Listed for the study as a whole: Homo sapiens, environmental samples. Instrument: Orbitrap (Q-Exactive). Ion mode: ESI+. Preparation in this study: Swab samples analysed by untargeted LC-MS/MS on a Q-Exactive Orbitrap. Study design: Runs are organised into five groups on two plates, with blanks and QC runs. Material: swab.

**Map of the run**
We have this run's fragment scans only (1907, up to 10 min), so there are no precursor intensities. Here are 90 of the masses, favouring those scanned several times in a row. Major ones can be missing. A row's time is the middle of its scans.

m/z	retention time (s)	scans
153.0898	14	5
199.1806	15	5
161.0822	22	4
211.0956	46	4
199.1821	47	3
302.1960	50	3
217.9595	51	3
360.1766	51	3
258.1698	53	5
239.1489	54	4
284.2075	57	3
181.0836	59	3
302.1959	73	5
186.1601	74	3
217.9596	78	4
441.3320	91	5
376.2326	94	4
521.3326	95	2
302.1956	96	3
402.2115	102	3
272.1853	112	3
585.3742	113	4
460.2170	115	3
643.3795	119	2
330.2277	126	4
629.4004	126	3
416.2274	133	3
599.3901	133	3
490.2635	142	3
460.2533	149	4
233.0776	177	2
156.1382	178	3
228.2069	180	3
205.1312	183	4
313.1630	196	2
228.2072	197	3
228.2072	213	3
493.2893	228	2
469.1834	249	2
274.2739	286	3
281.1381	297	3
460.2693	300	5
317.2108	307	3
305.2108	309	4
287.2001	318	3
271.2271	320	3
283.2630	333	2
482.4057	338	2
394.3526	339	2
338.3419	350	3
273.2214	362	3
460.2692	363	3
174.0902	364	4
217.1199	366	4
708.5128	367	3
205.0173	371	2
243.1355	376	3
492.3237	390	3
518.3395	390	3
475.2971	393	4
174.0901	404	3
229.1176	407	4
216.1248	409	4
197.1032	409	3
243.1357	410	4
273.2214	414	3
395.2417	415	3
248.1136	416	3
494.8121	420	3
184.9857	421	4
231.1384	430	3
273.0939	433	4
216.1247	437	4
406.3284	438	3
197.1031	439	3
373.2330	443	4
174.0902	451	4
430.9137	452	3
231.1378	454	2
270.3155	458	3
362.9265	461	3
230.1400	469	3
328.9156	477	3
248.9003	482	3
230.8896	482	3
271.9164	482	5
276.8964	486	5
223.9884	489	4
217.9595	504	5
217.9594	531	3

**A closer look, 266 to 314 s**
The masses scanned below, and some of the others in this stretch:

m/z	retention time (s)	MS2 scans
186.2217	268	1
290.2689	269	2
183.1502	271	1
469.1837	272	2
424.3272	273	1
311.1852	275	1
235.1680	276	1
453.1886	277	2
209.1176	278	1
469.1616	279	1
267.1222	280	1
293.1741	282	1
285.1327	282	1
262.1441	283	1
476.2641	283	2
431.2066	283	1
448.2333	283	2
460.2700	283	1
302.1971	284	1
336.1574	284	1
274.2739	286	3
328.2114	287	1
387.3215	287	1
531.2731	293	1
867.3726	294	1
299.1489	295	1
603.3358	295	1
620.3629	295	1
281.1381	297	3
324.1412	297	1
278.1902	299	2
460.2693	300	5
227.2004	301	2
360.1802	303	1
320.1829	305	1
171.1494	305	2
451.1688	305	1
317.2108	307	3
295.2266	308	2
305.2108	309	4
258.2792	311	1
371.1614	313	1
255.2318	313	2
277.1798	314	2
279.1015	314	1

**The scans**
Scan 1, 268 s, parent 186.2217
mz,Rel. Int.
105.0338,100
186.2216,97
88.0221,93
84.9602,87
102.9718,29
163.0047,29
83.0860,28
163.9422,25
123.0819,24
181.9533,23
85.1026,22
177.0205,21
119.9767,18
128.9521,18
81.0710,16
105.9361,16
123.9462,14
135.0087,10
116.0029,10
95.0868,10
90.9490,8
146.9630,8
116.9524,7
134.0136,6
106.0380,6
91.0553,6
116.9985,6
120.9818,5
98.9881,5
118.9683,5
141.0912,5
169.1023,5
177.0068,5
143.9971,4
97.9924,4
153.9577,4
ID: Ion formula probably C12H28N+. This spectrum alone may not be enough to confirm it. Some main peaks are unassigned, so the spectrum may be mixed.

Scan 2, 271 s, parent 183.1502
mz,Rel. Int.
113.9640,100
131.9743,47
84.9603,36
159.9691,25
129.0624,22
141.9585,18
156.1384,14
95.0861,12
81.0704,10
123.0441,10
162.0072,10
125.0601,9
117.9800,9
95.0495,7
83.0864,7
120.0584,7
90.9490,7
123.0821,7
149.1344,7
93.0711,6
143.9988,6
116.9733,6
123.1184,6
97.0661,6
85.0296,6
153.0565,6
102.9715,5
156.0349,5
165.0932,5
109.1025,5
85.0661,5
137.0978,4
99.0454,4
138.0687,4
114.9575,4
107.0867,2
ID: Low-mass fragments fit 156.1384 C9H18NO+, 95.0861 C7H11+, 95.0495 C6H7O+, 81.0704 C6H9+. No confident formula. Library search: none.

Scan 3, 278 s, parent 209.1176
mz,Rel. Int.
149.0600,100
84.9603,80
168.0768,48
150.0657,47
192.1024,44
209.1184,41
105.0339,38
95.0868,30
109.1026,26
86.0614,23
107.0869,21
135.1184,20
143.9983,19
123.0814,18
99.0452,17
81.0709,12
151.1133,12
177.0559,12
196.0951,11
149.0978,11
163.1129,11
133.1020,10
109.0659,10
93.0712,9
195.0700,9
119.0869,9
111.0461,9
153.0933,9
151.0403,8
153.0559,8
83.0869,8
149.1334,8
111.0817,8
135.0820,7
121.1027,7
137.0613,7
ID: Losses from the precursor: CH2O2 to 163.1129, C2H4O2 to 149.0978, C2H2O3 to 135.1184. The ion is C12H17O3+. A better scan would help confirm this.

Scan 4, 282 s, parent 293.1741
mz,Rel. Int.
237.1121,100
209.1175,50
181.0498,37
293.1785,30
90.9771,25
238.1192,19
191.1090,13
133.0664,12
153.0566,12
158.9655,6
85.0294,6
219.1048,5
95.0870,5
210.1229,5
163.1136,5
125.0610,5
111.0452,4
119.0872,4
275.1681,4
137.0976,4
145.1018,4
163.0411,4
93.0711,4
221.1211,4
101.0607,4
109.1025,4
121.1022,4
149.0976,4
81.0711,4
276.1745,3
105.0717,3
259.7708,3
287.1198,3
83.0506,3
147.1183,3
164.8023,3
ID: Losses from the precursor: C4H8 to 237.1121. Fragments: 237.1121 C13H17O4+, 209.1175 C12H17O3+. Ion formula probably C17H25O4+.

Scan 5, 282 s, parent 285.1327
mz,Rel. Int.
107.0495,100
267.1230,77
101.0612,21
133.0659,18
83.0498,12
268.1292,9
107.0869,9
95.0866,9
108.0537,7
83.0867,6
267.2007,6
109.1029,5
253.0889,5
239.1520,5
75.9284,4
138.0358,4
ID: Losses from the precursor: H2O to 267.1230. Tentative formulas, best first: C14H21O6+ 0.92. Top candidate: [M+H]+ of C14H20O6. Under C14H21O6+: assigned ions: 267.1230 C14H19O5+, 133.0659 C9H9O+, 107.0495 C7H7O+, 83.0498 C5H7O+. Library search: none.

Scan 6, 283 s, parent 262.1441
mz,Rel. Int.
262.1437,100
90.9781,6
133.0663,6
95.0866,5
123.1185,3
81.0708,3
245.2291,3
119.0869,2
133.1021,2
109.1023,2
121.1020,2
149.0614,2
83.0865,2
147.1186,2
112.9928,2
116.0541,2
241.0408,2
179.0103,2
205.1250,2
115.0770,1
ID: Losses from the precursor: C5H7NO3 to 133.1021. Low-mass fragments fit 133.1021 C10H13+, 121.1020 C9H13+. No confident formula. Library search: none.

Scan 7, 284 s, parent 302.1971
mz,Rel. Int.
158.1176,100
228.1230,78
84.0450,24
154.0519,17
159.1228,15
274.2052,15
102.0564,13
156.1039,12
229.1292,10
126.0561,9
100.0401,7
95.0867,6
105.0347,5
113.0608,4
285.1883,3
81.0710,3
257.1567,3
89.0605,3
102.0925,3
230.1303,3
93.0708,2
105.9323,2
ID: Low-mass fragments fit 158.1176 C8H16NO2+, 100.0401 C4H6NO2+, 84.0450 C4H6NO+. Possible markers: 84.0450 (glutamate or glutamine fragment). Tentative formulas, best first: C15H28NO5+ 0.15. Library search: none.

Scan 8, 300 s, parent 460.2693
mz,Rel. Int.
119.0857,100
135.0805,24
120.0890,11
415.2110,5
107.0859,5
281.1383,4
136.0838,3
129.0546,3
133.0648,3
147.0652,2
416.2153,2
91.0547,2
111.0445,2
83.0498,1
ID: Ion formula probably C26H38NO6+. A better scan would help confirm this.

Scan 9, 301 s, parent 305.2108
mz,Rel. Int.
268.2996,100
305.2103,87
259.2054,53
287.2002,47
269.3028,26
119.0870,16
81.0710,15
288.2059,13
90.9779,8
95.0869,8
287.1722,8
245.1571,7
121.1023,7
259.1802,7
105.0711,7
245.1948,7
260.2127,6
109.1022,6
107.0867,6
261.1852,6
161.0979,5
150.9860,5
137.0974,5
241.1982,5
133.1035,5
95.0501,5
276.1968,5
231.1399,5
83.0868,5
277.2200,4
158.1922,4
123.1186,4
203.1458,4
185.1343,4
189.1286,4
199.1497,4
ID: Losses from the precursor: H2O to 287.2002, CH2O2 to 259.2054. Fragment formulas: 287.2002 C19H27O2+, 259.2054 C18H27O+. Likely formula C19H28O3 ([M+H]+, ion C19H29O3+).

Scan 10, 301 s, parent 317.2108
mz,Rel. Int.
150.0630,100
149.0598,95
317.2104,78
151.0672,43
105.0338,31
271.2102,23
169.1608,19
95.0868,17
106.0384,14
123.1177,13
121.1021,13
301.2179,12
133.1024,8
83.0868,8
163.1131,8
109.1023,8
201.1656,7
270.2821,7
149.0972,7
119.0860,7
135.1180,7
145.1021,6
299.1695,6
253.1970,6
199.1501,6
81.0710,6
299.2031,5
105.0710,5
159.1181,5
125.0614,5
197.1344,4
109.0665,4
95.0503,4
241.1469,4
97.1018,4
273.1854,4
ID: Fragment formulas: 149.0598 C9H9O2+, 123.1177 C9H15+, 105.0338 C7H5O+. Likely formula C20H28O3 ([M+H]+, ion C20H29O3+).

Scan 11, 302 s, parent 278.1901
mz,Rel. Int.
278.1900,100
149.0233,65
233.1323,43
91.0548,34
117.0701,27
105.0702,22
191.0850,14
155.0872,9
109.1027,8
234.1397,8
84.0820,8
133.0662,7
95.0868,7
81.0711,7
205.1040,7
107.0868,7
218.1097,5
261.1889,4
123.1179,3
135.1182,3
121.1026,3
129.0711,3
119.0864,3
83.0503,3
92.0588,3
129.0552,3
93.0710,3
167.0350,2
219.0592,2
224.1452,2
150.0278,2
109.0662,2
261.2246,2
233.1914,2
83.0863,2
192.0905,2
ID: Losses from the precursor: C2H7N to 233.1323. Peaks explained: 233.1323 C18H17+, 91.0548 C7H7+. The ion is C20H24N+.

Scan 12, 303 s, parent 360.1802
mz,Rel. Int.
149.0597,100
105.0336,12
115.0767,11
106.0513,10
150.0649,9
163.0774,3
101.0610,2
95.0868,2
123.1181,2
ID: Ion formula probably C20H26NO5+. A better scan would help confirm this.

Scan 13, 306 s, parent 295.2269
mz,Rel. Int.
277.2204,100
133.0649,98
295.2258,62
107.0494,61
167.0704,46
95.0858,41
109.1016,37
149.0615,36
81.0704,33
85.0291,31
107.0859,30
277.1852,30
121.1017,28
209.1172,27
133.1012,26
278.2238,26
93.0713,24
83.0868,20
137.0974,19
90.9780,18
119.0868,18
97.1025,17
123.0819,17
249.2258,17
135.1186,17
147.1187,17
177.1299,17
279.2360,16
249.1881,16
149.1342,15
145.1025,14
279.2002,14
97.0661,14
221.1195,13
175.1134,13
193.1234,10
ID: Assigned ions: 167.0704 C9H11O3+, 133.0649 C9H9O+, 107.0494 C7H7O+. The ion is C18H31O3+.

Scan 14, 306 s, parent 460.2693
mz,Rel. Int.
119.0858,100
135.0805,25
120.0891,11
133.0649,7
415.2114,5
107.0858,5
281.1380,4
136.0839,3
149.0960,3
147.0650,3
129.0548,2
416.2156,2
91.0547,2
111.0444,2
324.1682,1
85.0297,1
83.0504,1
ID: Ion formula probably C26H38NO6+. A better scan would help confirm this.

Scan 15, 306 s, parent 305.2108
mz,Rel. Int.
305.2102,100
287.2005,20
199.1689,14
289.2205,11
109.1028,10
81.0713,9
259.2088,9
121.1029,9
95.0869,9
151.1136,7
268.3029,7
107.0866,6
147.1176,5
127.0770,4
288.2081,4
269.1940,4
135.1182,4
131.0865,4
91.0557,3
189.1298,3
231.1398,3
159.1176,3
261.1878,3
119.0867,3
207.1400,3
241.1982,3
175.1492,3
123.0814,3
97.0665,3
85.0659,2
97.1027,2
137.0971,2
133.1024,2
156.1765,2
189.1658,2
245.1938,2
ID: Losses from the precursor: H2O to 287.2005. Assigned ions: 287.2005 C19H27O2+, 199.1689 C12H23O2+. Ion formula probably C19H29O3+.

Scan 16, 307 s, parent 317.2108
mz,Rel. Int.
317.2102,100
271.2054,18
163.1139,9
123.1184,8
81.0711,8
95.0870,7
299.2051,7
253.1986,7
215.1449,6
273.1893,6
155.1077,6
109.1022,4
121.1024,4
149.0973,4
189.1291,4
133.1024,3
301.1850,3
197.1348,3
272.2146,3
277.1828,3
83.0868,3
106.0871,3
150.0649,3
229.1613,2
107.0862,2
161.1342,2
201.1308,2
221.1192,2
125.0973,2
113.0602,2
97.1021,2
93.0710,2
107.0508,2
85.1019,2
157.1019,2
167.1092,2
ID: Losses from the precursor: CH2O2 to 271.2054. Assigned ions: 271.2054 C19H27O+, 155.1077 C9H15O2+. The ion is C20H29O3+.

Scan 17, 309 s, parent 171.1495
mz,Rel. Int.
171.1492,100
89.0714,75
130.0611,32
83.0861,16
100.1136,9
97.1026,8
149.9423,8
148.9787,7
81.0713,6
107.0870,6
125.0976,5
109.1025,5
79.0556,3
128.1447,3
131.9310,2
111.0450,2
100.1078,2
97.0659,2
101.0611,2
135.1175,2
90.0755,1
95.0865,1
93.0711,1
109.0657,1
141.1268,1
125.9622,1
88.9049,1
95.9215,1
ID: Assigned ions: 89.0714 C3H9N2O+, 83.0861 C6H11+. Likely formula C9H18N2O ([M+H]+, ion C9H19N2O+).
Chance of each structure for C9H18N2O [M+H]+:
  1-Cyclohexyl-3-ethylurea, CCNC(=O)NC1CCCCC1, p=12%
  not listed, p=88%

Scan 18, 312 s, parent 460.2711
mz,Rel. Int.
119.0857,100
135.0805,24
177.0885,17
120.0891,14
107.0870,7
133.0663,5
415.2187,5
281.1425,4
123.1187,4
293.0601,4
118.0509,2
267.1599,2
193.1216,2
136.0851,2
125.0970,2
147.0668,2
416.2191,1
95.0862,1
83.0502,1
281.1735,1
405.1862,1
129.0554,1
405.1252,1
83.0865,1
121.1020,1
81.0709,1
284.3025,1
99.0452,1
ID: Ion formula probably C26H38NO6+. A better scan would help confirm this.

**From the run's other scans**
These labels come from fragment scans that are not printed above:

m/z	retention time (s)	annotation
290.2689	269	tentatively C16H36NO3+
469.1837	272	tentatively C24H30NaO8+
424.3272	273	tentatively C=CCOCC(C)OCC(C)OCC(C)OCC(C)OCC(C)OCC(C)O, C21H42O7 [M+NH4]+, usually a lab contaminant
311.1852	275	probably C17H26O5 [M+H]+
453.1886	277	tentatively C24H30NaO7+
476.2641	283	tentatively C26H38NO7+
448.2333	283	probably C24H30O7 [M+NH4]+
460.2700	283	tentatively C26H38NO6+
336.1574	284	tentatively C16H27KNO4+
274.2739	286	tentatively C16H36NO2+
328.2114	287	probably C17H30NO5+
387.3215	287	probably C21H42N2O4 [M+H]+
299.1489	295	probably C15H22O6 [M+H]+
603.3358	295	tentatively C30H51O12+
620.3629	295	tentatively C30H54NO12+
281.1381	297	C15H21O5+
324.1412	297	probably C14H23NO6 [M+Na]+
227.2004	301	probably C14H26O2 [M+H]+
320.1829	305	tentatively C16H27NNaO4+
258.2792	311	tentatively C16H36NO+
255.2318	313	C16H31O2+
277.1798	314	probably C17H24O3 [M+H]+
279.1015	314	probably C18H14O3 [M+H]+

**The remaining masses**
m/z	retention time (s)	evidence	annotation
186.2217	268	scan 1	tentatively C12H28N+ (the spectrum may be mixed)
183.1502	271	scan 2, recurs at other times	not assigned (perhaps background, or a peak's tail)
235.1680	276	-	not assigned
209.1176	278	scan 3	probably C12H17O3+
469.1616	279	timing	probably [M+K]+ of the molecule that gives 448.2333 (C24H30O7)
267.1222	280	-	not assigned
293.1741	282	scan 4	tentatively C17H25O4+
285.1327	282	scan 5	not assigned
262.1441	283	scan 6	not assigned
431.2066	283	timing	probably [M+H]+ of the molecule that gives 448.2333 (C24H30O7)
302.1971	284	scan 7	not assigned
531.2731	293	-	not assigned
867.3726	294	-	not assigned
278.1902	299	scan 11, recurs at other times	probably C20H24N+ (perhaps background, or a peak's tail)
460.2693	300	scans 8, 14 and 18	tentatively C26H38NO6+
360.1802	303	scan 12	tentatively C20H26NO5+
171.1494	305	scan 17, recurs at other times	probably C9H18N2O [M+H]+ (perhaps background, or a peak's tail)
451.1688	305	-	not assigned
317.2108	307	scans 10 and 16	probably C20H28O3 [M+H]+
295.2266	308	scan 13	C18H31O3+
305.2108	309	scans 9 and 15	probably C19H28O3 [M+H]+
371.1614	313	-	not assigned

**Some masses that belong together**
- At 283 s, 3 masses probably come from one molecule, C24H30O7: 448.2333 [M+NH4]+, 431.2066 [M+H]+ and 469.1616 [M+K]+.